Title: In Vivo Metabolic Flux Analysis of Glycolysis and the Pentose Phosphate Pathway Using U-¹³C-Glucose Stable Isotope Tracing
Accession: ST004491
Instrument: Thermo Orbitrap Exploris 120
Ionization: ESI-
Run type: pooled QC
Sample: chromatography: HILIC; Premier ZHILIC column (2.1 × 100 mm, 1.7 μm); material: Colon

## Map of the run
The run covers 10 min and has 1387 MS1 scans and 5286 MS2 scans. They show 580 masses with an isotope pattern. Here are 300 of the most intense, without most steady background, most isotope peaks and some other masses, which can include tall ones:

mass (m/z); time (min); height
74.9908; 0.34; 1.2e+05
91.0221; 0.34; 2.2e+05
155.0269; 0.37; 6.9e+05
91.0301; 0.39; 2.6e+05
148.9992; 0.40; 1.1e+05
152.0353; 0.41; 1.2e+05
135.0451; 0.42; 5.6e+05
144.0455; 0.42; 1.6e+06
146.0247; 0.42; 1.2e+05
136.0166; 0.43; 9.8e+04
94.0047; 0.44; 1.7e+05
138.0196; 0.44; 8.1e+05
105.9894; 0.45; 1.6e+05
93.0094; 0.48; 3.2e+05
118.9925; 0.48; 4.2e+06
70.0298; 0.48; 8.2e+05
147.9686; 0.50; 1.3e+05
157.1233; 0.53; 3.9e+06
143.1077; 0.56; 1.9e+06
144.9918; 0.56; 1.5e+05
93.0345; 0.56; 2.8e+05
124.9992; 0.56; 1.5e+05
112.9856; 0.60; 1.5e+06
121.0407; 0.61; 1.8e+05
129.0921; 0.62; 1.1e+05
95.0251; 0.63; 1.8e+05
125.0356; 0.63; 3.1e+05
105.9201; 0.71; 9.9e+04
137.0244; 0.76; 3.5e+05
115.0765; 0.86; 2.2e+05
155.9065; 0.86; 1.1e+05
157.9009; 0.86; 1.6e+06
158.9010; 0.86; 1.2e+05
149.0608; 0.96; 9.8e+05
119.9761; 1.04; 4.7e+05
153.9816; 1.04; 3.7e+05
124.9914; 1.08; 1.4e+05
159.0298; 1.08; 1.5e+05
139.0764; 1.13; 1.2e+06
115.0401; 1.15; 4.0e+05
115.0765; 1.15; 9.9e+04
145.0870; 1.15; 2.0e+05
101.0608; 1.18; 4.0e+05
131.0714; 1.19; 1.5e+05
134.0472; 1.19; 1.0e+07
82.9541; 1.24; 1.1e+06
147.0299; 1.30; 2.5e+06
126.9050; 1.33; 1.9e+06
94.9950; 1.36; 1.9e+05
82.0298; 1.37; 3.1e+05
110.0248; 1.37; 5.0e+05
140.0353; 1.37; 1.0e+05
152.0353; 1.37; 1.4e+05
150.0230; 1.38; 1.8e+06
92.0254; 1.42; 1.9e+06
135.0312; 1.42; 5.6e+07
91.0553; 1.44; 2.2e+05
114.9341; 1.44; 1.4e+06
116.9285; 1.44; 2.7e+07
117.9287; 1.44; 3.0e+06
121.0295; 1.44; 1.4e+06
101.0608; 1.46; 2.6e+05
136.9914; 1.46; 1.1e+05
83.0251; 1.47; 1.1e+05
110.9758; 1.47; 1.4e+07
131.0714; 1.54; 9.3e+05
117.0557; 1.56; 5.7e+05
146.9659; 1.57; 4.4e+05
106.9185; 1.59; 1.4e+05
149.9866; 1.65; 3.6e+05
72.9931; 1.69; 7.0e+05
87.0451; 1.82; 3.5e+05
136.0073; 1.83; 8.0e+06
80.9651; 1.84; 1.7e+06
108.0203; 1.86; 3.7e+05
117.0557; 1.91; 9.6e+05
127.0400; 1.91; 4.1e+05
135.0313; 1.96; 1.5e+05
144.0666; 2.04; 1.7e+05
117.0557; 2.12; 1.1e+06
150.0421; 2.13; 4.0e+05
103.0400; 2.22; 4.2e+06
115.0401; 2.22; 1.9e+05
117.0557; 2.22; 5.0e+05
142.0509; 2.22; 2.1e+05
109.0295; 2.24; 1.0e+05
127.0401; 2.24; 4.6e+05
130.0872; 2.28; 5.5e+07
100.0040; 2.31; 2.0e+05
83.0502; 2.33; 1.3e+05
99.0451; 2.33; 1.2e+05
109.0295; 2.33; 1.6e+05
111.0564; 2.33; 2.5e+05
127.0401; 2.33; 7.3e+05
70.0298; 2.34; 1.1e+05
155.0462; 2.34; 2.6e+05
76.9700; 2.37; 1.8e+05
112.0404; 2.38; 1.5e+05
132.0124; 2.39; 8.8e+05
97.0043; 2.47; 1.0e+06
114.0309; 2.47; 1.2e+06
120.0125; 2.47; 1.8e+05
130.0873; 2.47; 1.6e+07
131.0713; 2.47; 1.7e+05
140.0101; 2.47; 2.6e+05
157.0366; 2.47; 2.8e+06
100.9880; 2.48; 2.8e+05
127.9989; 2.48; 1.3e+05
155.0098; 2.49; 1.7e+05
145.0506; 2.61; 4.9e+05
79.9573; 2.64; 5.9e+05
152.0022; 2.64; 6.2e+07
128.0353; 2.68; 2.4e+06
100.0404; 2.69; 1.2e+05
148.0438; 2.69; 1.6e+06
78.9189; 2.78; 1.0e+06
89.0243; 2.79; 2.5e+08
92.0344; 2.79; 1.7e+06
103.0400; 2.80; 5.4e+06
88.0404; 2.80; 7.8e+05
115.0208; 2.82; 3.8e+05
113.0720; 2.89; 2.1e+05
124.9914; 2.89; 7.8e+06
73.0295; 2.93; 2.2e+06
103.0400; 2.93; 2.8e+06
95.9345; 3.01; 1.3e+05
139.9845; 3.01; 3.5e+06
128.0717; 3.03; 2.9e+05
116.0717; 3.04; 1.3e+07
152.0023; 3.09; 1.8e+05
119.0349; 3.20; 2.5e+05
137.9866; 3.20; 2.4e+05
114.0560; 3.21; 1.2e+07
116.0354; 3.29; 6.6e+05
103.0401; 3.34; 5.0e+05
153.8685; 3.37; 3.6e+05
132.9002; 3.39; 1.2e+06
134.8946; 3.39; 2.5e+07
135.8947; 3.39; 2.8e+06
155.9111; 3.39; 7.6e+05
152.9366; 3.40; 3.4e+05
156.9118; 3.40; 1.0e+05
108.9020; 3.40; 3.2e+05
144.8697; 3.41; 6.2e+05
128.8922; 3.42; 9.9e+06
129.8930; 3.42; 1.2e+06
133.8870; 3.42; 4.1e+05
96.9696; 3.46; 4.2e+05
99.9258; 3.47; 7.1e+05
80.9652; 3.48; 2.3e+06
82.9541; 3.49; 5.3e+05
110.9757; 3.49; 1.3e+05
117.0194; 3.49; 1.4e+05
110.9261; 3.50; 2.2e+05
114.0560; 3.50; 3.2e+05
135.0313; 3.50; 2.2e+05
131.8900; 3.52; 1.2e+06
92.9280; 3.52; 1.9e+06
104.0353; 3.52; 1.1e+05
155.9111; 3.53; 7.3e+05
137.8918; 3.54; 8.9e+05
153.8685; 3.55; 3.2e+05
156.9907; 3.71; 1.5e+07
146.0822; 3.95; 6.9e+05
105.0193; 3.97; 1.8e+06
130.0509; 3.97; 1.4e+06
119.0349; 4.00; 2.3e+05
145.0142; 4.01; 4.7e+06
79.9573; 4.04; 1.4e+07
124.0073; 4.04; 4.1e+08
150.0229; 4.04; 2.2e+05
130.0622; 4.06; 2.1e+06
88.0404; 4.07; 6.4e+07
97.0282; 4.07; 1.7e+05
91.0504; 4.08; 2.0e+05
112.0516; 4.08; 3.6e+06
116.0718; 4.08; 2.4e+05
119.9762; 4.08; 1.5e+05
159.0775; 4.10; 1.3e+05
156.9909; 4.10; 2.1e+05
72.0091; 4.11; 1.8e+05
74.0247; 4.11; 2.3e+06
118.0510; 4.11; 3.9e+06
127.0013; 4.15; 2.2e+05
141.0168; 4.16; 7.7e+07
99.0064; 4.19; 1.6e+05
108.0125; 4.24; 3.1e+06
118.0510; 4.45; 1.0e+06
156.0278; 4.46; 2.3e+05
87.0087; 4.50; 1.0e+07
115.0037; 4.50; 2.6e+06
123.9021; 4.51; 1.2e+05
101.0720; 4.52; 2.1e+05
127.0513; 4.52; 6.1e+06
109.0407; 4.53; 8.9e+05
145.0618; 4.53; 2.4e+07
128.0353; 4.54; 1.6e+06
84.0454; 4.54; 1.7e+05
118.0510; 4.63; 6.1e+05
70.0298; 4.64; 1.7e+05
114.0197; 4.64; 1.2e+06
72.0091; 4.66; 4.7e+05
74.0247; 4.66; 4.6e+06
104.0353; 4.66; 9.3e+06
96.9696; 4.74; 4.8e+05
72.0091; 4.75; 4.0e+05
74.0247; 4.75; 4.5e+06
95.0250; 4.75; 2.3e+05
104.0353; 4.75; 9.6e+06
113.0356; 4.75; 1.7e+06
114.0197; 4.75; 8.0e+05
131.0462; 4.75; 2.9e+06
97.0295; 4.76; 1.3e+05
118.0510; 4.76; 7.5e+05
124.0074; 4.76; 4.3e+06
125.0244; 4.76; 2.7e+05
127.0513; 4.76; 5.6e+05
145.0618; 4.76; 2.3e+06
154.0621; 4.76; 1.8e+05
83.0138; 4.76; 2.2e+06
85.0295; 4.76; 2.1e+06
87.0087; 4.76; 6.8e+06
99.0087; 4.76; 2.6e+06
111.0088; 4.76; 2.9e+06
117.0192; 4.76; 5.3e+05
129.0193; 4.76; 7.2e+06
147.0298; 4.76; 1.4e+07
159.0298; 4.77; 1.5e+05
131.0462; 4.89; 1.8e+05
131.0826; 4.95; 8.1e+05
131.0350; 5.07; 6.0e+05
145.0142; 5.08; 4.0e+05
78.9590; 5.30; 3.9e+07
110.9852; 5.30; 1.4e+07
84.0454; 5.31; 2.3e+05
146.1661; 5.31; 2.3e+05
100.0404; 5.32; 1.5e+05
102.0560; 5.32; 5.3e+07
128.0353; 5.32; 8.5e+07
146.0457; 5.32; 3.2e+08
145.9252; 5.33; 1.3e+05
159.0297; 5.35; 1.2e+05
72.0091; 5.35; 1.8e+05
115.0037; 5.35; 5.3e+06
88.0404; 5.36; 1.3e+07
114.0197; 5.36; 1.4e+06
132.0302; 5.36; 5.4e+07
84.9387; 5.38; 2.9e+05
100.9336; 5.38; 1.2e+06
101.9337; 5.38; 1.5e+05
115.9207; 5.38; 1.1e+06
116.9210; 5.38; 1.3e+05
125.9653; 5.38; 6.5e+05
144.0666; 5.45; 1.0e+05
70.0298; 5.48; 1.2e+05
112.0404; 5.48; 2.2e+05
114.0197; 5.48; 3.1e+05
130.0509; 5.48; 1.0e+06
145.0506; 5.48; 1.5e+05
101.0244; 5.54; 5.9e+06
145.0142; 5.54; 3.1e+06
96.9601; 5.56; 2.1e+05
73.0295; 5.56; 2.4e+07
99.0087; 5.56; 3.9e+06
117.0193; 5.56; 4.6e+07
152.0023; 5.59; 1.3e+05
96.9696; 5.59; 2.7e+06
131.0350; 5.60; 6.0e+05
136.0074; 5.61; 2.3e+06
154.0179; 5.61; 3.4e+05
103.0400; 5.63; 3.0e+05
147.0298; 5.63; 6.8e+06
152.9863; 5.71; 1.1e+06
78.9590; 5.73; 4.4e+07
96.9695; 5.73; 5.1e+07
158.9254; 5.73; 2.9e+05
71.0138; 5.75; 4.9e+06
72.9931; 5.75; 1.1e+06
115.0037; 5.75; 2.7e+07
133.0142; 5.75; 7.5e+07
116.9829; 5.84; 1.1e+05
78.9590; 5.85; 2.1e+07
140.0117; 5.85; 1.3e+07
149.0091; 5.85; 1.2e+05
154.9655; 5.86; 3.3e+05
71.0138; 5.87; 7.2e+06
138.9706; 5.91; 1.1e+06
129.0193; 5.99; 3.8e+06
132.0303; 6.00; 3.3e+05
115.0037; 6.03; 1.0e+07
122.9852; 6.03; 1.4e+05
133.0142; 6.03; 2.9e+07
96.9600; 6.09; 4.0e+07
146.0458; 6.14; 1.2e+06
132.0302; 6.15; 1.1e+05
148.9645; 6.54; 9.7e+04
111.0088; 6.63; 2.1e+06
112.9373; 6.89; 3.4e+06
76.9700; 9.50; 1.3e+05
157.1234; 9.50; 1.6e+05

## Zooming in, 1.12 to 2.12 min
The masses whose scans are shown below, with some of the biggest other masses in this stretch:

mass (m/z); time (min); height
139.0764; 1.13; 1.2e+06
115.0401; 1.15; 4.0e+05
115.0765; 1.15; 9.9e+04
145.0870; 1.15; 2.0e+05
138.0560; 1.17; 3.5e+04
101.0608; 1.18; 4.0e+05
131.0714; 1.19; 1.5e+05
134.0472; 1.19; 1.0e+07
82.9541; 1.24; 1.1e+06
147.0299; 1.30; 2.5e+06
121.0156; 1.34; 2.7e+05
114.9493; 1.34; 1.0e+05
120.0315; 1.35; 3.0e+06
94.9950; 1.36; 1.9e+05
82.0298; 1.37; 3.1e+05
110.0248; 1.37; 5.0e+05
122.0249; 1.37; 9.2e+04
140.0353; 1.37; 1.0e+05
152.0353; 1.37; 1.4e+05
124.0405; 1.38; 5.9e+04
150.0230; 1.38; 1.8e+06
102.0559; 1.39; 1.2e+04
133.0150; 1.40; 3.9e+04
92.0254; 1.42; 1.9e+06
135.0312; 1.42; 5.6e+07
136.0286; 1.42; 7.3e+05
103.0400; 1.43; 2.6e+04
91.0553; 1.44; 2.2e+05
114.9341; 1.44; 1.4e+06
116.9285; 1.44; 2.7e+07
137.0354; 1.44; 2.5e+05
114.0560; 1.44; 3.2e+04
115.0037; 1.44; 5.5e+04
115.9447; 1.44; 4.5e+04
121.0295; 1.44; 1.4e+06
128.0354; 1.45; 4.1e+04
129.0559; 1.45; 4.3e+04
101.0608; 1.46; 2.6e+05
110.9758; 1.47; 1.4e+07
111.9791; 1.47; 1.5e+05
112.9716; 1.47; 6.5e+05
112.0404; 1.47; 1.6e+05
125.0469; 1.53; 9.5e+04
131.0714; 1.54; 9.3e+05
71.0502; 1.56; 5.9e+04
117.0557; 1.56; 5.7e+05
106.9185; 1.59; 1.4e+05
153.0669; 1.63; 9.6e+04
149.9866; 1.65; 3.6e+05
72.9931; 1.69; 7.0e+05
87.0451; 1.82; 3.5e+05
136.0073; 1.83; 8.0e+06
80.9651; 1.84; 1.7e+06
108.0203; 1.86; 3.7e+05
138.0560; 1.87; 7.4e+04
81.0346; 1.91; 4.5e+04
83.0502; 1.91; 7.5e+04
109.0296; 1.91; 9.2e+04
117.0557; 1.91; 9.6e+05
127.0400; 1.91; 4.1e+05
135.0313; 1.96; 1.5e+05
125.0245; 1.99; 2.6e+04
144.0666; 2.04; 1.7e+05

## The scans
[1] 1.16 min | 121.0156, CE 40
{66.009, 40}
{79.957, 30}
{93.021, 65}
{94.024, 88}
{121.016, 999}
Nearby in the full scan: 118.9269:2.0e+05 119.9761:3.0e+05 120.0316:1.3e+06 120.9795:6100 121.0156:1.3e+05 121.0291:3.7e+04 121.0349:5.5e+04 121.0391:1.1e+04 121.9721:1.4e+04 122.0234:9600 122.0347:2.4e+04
Neutral losses: CO to 93.021. Ion formula probably C4HN4O-.

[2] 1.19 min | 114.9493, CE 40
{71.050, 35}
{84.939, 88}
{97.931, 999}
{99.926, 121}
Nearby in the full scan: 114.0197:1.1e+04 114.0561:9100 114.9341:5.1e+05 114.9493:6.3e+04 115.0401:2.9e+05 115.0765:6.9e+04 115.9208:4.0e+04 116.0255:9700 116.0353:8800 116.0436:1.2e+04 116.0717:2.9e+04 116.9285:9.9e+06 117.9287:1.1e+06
Reads as inorganic or metal-containing ion. (p = 0.80) The spectrum may be mixed.

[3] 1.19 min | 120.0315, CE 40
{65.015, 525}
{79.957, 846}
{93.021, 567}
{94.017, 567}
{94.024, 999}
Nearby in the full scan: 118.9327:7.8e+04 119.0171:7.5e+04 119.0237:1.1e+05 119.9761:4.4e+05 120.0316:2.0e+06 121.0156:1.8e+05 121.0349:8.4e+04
Neutral losses: HCN to 93.021. Ion formula probably C4H2N5-. This scan alone may not settle the call. Much of the strong signal is not assigned to this ion.

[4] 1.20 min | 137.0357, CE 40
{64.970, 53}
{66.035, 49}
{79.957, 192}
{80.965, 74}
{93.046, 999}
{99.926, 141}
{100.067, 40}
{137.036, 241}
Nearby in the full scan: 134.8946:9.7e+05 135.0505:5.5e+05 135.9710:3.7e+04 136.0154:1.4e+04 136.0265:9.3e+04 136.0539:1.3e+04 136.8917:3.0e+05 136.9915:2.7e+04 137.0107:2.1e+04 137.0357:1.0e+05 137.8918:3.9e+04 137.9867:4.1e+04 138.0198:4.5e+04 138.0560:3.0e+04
Neutral losses: CO2 to 93.046. Likely formula C6H6N2O2 ([M-H]-, ion C6H5N2O2-). This scan alone may not settle the call. (p = 0.92) The spectrum may be mixed.
Candidates for C6H6N2O2 [M-H]-, with the chance of each:
- 2-aminonicotinic acid, Nc1ncccc1C(=O)O (0.23)
- 4-aminonicotinic acid, Nc1ccncc1C(=O)O (0.06)
- 6-aminonicotinic acid, Nc1ccc(C(=O)O)cn1 (0.06)
- other (0.65)

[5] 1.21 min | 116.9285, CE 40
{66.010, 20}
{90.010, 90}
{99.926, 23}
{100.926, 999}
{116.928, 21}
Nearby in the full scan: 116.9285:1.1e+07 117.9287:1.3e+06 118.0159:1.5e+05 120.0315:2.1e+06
Reads as inorganic or metal-containing ion. (p = 0.80)

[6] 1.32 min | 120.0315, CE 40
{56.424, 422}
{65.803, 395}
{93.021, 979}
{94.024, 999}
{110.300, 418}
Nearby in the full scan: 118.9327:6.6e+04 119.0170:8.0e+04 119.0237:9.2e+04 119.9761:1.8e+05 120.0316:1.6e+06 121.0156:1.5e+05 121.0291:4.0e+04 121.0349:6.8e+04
Neutral losses: HCN to 93.021. Likely formula C4H3N5 ([M-H]-, ion C4H2N5-). Much of the strong signal is not assigned to this ion.

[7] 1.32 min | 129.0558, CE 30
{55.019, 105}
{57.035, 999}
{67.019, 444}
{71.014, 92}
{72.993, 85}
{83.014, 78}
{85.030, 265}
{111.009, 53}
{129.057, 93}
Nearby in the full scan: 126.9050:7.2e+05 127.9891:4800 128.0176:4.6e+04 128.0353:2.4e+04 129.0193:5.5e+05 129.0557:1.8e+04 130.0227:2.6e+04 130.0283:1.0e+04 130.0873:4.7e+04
Ion formula C6H9O3-; adduct and structure open. (p = 1.00)

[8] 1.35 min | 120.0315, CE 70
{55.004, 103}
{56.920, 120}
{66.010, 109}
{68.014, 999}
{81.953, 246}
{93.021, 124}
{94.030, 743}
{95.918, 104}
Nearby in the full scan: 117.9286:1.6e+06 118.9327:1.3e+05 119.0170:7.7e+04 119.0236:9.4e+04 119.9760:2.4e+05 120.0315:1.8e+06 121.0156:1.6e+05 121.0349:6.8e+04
Neutral losses: HCN to 93.021. Ion formula C4H2N5-; adduct and structure open. This scan alone may not settle the call.

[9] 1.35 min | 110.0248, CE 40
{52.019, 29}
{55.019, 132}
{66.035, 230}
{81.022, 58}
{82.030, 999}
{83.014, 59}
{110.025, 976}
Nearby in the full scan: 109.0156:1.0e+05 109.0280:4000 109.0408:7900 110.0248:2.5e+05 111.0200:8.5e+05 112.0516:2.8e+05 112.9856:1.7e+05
Likely formula C5H5NO2 ([M-H]-, ion C5H4NO2-). (p = 0.98).
Candidates for C5H5NO2 [M-H]-, with the chance of each:
- 5-hydroxy-1H-pyrrole-2-carbaldehyde, O=Cc1ccc(O)[nH]1 (0.12)
- 4-hydroxy-1H-pyrrole-2-carbaldehyde, O=Cc1cc(O)c[nH]1 (0.11)
- 4-hydroxy-1H-pyrrole-3-carbaldehyde, O=Cc1c[nH]cc1O (0.07)
- 2,5-Dihydroxypyridine, Oc1ccc(O)nc1 (0.07)
- 3-hydroxy-1H-pyrrole-2-carbaldehyde, O=Cc1[nH]ccc1O (0.05)
- other (0.58)

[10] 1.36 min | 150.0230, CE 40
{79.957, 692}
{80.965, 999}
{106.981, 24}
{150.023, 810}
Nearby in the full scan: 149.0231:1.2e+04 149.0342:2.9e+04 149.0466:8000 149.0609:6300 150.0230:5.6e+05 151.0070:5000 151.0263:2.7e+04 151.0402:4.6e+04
Likely formula C4H9NO3S ([M-H]-, ion C4H8NO3S-). (p = 0.99). Likely class: Organic sulfonic acids and derivatives.
Candidates for C4H9NO3S [M-H]-, with the chance of each:
- 2-(ethylideneamino)ethanesulfonic acid, CC=NCCS(=O)(=O)O (0.23)
- 1-(ethenylamino)ethanesulfonic acid, C=CNC(C)S(=O)(=O)O (0.21)
- pyrrolidine-2-sulfonic acid, O=S(=O)(O)C1CCCN1 (0.07)
- other (0.49)

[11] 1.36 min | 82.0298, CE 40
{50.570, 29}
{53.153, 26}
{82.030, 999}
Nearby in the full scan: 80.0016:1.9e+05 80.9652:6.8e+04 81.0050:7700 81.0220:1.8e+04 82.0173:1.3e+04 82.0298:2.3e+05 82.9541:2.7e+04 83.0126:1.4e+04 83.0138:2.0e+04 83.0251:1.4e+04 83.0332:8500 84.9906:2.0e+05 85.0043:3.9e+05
Appears at about the same time as scan 9, which has this ion among its fragments, so it may be a piece broken off in the ion source. Going by this scan only: Ion formula probably C4H4NO-. Another ion of the same compound would help confirm this.

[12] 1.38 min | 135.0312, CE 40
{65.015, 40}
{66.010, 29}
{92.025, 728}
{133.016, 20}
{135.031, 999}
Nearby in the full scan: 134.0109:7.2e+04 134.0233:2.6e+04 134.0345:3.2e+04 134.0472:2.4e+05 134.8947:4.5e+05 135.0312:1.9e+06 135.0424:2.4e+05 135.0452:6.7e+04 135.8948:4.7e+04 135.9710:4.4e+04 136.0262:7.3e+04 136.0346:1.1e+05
Assigned ions: 92.025 C4H2N3-, 65.015 C3HN2-. Ion formula C5H3N4O-; adduct and structure open. (p = 1.00) Likely class: Imidazopyrimidines.

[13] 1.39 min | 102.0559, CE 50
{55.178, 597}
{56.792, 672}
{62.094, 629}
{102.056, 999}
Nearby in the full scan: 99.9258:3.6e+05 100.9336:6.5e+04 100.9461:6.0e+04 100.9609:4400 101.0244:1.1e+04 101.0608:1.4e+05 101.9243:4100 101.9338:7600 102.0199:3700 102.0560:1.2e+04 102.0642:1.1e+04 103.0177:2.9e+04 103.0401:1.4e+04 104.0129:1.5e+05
Ion formula probably C4H8NO2-. This scan alone may not settle the call. The spectrum may be mixed.

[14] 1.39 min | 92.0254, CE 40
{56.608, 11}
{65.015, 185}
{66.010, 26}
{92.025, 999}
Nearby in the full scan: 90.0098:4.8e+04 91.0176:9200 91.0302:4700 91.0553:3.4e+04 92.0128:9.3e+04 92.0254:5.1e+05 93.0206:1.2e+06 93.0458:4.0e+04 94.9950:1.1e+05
Neutral losses: HCN to 65.015. Likely formula C4H3N3 ([M-H]-, ion C4H2N3-). (p = 0.99)

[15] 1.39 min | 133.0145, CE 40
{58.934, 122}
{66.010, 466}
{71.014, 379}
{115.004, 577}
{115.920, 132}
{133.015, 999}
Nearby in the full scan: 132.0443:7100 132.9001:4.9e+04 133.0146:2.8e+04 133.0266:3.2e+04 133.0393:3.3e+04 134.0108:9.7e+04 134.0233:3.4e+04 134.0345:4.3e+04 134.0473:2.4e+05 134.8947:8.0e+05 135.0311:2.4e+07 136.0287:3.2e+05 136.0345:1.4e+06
Neutral losses: H2O to 115.004. Ion formula probably C4H5O5-. This scan alone may not settle the call. (p = 0.82) The spectrum may be mixed.

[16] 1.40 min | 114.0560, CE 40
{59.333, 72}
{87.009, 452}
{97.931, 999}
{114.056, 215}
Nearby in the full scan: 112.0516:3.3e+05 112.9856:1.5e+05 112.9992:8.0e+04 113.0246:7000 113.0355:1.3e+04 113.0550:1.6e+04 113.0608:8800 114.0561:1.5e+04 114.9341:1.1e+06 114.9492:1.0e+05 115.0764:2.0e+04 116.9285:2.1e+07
Ion formula probably C5H8NO2-. This scan alone may not settle the call. Much of the strong signal is not assigned to this ion.

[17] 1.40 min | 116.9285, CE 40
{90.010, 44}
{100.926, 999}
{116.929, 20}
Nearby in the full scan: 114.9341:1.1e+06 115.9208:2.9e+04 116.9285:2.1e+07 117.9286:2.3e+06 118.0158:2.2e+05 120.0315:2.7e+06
Reads as inorganic or metal-containing ion. (p = 0.80)

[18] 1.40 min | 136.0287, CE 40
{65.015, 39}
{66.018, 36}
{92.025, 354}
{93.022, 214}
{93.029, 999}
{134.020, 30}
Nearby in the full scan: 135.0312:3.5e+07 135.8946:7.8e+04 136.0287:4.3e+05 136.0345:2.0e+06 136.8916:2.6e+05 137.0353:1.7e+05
No confident formula. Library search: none. The spectrum may be mixed.

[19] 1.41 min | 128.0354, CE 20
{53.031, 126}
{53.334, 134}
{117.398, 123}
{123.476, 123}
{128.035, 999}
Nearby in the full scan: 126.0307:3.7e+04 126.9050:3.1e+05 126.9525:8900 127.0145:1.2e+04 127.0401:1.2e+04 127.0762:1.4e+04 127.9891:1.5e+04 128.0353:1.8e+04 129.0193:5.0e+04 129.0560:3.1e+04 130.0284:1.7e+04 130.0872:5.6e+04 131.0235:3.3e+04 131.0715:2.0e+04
Ion formula C5H6NO3-; adduct and structure open. This scan alone may not settle the call.

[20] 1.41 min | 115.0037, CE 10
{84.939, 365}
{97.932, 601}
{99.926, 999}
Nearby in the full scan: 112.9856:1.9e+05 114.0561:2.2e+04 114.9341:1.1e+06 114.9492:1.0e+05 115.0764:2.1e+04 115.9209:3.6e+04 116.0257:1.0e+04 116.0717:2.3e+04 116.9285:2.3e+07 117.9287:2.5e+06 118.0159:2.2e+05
Ion formula probably C4H3O4-. The spectrum may be mixed.

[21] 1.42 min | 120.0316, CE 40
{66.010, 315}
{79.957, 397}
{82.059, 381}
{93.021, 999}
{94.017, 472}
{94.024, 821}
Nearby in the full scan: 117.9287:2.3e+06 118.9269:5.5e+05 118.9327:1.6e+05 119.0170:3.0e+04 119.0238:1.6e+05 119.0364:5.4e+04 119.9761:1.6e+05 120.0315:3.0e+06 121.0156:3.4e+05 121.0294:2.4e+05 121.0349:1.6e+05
Neutral losses: HCN to 93.021. Likely formula C4H3N5 ([M-H]-, ion C4H2N5-).

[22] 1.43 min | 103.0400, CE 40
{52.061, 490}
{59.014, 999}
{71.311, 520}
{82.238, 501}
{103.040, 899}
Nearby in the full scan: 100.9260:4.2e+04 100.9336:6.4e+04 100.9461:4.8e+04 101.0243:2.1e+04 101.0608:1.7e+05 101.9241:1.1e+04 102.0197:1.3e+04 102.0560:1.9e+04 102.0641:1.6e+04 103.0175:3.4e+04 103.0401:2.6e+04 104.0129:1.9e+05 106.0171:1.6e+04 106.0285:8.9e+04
Ion formula C4H7O3-; adduct and structure open. Another ion of the same compound would help confirm this. The spectrum may be mixed.

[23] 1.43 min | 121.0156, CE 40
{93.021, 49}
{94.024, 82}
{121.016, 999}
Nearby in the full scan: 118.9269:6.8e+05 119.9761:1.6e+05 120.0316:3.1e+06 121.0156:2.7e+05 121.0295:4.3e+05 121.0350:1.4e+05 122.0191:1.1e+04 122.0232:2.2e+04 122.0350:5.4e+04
Neutral losses: CO to 93.021. Ion formula probably C4HN4O-. This scan alone may not settle the call. The spectrum may be mixed.

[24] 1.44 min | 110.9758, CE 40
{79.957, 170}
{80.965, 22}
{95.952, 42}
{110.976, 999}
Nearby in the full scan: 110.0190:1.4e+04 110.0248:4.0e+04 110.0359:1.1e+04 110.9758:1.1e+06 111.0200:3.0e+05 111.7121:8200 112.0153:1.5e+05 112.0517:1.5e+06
Neutral losses: CH2O to 80.965. [M-H]- of CH4O4S, probably Methyl bisulfate, COS(=O)(=O)O. (p = 0.81). Likely class: Organic sulfuric acids and derivatives.
Candidates for CH4O4S [M-H]-, with the chance of each:
- Methyl bisulfate, COS(=O)(=O)O (0.81)
- other (0.19)

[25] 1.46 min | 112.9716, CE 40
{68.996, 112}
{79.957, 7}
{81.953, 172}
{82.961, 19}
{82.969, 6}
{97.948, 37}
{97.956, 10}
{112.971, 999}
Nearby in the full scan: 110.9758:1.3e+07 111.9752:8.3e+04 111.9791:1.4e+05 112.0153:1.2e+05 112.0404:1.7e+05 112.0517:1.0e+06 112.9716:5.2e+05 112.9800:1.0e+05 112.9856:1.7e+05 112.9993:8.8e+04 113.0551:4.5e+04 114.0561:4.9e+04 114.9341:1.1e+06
Reads as inorganic or metal-containing ion. (p = 0.65)

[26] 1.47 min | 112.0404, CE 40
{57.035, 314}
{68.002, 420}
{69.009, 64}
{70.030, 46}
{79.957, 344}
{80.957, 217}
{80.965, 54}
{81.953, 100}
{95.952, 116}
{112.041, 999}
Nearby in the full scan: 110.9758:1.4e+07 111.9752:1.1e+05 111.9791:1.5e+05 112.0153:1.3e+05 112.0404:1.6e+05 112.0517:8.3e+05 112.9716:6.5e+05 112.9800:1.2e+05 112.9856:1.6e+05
Ion formula probably C5H6NO2-. The spectrum may be mixed.

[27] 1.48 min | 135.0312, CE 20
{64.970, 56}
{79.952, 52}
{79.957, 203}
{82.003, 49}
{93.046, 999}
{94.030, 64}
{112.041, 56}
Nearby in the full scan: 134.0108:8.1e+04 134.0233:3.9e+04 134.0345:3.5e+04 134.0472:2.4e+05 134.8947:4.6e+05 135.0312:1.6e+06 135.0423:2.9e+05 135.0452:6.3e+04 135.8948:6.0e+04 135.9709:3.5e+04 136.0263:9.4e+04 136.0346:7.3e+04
Ion formula C5H3N4O-; adduct and structure open. This scan alone may not settle the call. Much of the strong signal is not assigned to this ion.

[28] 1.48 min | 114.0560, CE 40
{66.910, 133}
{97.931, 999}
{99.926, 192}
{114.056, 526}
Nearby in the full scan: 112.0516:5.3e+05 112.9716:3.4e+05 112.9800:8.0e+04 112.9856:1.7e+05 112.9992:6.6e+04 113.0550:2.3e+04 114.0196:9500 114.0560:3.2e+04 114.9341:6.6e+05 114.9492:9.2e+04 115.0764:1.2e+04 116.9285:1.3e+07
Ion formula probably C5H8NO2-. Much of the strong signal is not assigned to this ion.

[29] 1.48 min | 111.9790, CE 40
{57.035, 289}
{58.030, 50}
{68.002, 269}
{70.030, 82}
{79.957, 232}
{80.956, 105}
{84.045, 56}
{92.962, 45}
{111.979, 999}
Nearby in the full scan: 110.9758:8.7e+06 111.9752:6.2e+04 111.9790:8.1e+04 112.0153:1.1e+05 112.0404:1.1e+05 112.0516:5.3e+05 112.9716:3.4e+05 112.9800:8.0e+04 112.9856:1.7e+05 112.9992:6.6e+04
Ion formula probably CH3O4S-. The selected precursor is its M+1 isotope peak. The spectrum may be mixed.

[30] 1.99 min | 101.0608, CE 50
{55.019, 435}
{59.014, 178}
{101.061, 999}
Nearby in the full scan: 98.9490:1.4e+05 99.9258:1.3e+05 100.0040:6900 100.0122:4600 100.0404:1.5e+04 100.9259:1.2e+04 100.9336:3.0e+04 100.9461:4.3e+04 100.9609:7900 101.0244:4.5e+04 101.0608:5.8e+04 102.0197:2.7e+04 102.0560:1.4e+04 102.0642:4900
Likely formula C5H10O2 ([M-H]-, ion C5H9O2-). (p = 0.92).
Candidates for C5H10O2 [M-H]-, with the chance of each:
- Propyl acetate, CCCOC(C)=O (0.12)
- other (0.88)

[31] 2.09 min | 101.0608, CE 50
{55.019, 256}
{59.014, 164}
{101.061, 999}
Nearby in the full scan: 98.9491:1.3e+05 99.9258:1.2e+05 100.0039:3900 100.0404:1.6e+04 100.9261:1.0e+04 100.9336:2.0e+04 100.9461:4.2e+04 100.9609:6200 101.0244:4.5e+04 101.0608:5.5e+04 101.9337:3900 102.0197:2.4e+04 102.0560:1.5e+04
Likely formula C5H10O2 ([M-H]-, ion C5H9O2-). (p = 0.92).
Candidates for C5H10O2 [M-H]-, with the chance of each:
- Propyl acetate, CCCOC(C)=O (0.12)
- other (0.88)

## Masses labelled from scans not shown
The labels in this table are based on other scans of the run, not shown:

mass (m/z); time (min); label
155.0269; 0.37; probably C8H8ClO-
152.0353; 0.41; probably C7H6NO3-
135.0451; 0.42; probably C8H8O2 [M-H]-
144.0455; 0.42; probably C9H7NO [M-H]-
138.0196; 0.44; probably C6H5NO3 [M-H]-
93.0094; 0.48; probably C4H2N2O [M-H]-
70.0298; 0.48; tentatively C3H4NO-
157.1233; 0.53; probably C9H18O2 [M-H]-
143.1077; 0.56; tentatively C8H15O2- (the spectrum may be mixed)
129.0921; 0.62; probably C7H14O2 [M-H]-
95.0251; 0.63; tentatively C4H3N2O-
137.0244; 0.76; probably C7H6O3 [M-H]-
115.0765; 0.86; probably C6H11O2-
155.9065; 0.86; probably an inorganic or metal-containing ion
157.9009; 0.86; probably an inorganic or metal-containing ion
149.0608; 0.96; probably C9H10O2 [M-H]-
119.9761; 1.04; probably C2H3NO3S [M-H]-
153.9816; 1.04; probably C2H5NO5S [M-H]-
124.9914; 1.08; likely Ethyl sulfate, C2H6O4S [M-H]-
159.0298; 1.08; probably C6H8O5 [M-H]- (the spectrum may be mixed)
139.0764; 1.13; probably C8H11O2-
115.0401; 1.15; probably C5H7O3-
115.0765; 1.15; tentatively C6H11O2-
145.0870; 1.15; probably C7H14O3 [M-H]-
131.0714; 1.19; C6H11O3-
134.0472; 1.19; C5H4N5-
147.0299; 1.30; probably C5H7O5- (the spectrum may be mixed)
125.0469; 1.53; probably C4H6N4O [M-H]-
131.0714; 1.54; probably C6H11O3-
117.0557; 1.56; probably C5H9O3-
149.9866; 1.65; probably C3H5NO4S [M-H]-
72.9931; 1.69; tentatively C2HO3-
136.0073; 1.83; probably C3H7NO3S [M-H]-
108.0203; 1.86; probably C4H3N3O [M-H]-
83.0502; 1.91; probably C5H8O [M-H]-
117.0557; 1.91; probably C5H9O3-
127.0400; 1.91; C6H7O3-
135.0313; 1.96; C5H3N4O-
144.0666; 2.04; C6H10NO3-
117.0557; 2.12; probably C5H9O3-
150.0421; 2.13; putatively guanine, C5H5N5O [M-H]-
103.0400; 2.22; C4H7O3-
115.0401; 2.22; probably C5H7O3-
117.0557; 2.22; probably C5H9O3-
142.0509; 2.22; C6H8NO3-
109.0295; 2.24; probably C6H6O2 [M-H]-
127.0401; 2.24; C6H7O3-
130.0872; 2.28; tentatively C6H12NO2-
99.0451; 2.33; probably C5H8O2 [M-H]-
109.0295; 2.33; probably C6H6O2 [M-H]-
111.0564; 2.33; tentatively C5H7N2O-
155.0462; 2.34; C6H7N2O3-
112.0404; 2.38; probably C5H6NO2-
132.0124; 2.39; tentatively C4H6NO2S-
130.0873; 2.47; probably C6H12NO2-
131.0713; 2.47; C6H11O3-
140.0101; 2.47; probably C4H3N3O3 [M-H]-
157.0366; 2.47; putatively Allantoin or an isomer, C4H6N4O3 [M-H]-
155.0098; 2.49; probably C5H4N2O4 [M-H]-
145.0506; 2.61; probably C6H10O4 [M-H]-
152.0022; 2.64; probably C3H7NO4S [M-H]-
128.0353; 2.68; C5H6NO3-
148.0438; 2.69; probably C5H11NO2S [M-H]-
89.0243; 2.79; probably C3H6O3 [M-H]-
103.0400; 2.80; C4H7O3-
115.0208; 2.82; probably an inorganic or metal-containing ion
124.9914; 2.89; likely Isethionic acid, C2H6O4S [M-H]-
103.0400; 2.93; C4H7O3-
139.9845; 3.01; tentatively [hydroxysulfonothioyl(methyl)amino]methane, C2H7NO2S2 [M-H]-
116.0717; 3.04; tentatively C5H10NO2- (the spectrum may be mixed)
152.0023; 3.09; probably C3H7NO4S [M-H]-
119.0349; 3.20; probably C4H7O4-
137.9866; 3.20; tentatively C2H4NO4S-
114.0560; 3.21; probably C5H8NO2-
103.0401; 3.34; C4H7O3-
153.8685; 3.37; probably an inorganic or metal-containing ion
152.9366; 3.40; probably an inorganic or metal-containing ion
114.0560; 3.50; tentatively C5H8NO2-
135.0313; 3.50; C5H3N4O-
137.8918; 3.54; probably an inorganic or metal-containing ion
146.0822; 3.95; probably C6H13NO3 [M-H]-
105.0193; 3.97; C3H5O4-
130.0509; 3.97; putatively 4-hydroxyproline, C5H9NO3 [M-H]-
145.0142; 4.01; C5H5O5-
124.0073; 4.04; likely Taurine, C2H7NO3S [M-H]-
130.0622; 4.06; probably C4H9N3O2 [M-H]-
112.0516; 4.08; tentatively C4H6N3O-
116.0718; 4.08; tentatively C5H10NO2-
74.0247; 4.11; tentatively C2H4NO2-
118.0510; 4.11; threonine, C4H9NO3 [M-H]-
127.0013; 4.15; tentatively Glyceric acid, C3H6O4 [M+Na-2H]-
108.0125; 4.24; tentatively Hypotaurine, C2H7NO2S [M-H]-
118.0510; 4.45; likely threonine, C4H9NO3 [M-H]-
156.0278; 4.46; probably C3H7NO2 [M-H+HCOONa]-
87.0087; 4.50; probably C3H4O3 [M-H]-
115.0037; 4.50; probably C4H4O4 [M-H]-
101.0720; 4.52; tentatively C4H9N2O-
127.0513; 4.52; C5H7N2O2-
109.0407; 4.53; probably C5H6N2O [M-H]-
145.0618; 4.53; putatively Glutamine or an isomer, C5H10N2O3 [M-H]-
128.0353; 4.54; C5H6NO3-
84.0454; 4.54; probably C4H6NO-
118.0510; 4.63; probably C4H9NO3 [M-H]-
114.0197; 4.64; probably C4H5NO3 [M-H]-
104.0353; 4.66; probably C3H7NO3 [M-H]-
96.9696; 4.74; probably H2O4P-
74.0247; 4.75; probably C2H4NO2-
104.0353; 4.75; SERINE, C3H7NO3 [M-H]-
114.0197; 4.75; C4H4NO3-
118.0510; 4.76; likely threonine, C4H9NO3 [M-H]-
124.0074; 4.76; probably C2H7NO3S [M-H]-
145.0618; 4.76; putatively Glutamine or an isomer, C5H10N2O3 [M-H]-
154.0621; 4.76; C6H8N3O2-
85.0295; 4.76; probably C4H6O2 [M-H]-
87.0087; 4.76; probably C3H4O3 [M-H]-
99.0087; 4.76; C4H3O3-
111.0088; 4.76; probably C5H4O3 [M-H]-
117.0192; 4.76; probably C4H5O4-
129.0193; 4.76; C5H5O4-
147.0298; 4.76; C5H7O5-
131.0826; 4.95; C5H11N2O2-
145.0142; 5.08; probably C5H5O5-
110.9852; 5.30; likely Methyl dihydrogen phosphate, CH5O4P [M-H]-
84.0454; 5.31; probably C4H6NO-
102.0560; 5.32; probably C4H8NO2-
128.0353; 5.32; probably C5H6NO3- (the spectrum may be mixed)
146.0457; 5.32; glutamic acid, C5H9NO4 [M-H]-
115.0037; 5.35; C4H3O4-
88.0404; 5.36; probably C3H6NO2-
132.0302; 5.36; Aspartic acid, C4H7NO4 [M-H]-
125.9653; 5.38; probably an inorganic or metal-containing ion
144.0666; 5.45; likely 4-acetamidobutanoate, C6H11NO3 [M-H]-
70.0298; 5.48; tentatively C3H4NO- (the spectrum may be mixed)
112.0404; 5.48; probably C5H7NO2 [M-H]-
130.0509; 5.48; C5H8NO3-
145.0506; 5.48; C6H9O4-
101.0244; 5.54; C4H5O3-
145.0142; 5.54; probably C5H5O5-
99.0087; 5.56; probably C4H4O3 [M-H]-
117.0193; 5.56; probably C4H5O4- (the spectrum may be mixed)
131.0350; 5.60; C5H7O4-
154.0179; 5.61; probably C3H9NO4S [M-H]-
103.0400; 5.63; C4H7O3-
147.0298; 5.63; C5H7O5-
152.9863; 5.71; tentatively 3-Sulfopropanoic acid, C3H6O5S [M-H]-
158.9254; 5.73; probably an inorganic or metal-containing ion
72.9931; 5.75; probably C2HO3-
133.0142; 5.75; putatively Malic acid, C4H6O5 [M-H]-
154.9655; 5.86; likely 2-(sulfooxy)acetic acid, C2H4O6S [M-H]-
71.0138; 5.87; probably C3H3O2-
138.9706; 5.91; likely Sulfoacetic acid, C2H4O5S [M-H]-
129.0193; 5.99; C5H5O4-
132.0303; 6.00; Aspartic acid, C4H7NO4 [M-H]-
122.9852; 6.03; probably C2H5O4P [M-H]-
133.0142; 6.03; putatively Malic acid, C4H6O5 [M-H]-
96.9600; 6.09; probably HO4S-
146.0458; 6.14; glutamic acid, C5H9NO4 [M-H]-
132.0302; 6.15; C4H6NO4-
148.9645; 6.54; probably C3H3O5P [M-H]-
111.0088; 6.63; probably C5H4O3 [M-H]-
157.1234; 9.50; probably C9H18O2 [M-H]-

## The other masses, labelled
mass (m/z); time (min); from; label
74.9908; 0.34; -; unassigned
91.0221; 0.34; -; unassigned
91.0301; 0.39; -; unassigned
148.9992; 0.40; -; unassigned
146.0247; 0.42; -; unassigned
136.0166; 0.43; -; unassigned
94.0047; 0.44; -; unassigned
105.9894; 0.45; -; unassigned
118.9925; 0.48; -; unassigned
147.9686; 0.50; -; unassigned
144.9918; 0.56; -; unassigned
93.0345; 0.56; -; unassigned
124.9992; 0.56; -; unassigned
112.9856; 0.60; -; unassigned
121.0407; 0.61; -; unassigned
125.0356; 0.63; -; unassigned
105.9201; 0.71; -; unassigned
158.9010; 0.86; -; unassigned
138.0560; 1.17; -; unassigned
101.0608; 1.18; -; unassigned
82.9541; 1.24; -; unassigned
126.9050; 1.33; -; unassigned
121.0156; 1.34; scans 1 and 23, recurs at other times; tentatively C4HN4O- (perhaps background, or a peak's tail)
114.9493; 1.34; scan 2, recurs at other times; probably an inorganic or metal-containing ion (perhaps background, or a peak's tail)
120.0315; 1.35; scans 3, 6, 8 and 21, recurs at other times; probably C4H3N5 [M-H]- (the spectrum may be mixed) (perhaps background, or a peak's tail)
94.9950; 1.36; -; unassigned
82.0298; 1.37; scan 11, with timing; C4H4NO-, probably an in-source fragment of the molecule that gives 110.0248 (C5H5NO2)
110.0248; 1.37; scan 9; probably C5H5NO2 [M-H]-
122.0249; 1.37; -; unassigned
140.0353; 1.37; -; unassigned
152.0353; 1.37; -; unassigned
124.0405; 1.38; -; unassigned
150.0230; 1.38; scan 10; probably C4H9NO3S [M-H]-
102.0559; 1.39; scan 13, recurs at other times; tentatively C4H8NO2- (the spectrum may be mixed) (perhaps background, or a peak's tail)
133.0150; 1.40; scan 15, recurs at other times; tentatively C4H5O5- (the spectrum may be mixed) (perhaps background, or a peak's tail)
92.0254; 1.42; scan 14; probably C4H3N3 [M-H]-
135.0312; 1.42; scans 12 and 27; C5H3N4O-
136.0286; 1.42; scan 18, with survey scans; probably an isotope peak of 135.0312
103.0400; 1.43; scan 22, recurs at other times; probably C4H7O3- (the spectrum may be mixed) (perhaps background, or a peak's tail)
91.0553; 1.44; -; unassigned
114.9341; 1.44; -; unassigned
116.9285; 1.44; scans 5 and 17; probably an inorganic or metal-containing ion
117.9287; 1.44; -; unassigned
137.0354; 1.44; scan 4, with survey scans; probably an isotope peak of 135.0312, and not the ion that its scan alone suggests
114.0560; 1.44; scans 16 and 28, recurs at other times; tentatively C5H8NO2- (the spectrum may be mixed) (perhaps background, or a peak's tail)
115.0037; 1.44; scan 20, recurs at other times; tentatively C4H3O4- (the spectrum may be mixed) (perhaps background, or a peak's tail)
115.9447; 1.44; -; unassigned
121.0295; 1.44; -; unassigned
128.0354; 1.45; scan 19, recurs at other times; probably C5H6NO3- (perhaps background, or a peak's tail)
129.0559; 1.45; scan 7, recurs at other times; C6H9O3- (perhaps background, or a peak's tail)
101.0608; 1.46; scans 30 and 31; probably C5H10O2 [M-H]-
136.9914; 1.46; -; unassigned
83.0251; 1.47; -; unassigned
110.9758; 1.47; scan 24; likely Methyl bisulfate, CH4O4S [M-H]-
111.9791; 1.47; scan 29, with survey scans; probably an isotope peak of 110.9758
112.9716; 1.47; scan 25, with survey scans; probably an isotope peak of 110.9758
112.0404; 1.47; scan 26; tentatively C5H6NO2- (the spectrum may be mixed)
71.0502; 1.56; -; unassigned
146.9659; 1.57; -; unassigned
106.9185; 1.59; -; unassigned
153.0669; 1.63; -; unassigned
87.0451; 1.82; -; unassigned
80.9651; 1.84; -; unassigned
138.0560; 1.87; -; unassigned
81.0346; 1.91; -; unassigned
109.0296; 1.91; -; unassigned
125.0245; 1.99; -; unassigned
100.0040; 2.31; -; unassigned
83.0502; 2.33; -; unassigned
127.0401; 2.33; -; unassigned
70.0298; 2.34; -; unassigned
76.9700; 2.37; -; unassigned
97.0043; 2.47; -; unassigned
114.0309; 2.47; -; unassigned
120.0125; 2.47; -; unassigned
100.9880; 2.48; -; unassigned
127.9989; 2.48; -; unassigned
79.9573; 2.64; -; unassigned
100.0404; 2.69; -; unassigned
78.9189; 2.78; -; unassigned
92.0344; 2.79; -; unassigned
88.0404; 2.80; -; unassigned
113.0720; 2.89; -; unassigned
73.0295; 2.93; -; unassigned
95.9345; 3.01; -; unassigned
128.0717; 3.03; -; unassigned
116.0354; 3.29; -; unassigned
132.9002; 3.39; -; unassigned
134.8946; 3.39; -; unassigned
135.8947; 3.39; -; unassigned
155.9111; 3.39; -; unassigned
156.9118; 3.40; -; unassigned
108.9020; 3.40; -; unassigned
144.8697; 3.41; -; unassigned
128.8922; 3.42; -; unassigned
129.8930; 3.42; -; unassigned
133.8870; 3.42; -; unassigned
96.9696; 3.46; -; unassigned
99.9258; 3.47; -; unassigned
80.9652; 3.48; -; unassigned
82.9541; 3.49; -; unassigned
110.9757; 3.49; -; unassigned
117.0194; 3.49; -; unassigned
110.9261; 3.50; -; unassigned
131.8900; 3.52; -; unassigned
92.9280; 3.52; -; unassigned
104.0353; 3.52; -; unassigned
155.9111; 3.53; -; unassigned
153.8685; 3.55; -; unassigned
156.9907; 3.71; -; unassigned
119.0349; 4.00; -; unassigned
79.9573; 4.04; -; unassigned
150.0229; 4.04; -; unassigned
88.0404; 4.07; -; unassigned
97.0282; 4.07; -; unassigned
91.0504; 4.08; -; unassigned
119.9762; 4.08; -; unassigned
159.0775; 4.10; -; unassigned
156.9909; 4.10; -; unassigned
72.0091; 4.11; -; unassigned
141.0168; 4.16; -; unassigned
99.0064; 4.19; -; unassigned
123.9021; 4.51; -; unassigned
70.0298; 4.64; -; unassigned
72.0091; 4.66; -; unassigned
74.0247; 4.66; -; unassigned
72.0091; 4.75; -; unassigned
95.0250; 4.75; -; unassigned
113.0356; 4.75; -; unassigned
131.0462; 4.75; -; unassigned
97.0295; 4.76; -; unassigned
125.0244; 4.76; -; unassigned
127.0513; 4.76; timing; probably [M-H-H2O]- of the molecule that gives 145.0618 (putatively Glutamine or an isomer)
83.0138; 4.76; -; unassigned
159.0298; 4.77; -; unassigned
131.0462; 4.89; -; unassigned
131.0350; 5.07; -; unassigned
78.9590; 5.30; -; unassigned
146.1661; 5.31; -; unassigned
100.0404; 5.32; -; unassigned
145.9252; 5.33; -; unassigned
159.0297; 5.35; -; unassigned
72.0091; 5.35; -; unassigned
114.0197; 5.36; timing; probably [M-H-H2O]- of the molecule that gives 132.0302 (Aspartic acid)
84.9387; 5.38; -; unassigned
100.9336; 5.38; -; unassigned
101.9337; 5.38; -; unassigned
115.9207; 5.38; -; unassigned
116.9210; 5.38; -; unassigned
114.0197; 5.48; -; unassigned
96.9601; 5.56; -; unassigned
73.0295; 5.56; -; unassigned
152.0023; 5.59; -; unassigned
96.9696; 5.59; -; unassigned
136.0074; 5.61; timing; probably [M-H-H2O]- of the molecule that gives 154.0179 (C3H9NO4S)
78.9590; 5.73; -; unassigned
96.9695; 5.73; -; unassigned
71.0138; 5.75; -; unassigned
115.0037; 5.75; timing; probably [M-H-H2O]- of the molecule that gives 133.0142 (putatively Malic acid)
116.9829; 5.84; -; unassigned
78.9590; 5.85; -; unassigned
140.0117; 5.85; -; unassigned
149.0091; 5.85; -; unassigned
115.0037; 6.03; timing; probably [M-H-H2O]- of the molecule that gives 133.0142 (putatively Malic acid)
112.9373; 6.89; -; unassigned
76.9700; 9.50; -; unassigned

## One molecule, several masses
- At 1.37 min, 2 masses probably come from one molecule, C5H5NO2: 110.0248 [M-H]- and 82.0298 fragment.
- At 4.76 min, 2 masses probably come from one molecule, putatively Glutamine or an isomer (C5H10N2O3): 145.0618 [M-H]- and 127.0513 [M-H-H2O]-.
- At 5.36 min, 2 masses probably come from one molecule, Aspartic acid (C4H7NO4): 132.0302 [M-H]- and 114.0197 [M-H-H2O]-.
- At 5.61 min, 2 masses probably come from one molecule, C3H9NO4S: 154.0179 [M-H]- and 136.0074 [M-H-H2O]-.
- At 5.75 min, 2 masses probably come from one molecule, putatively Malic acid (C4H6O5): 133.0142 [M-H]- and 115.0037 [M-H-H2O]-.
- At 6.03 min, 2 masses probably come from one molecule, putatively Malic acid (C4H6O5): 133.0142 [M-H]- and 115.0037 [M-H-H2O]-.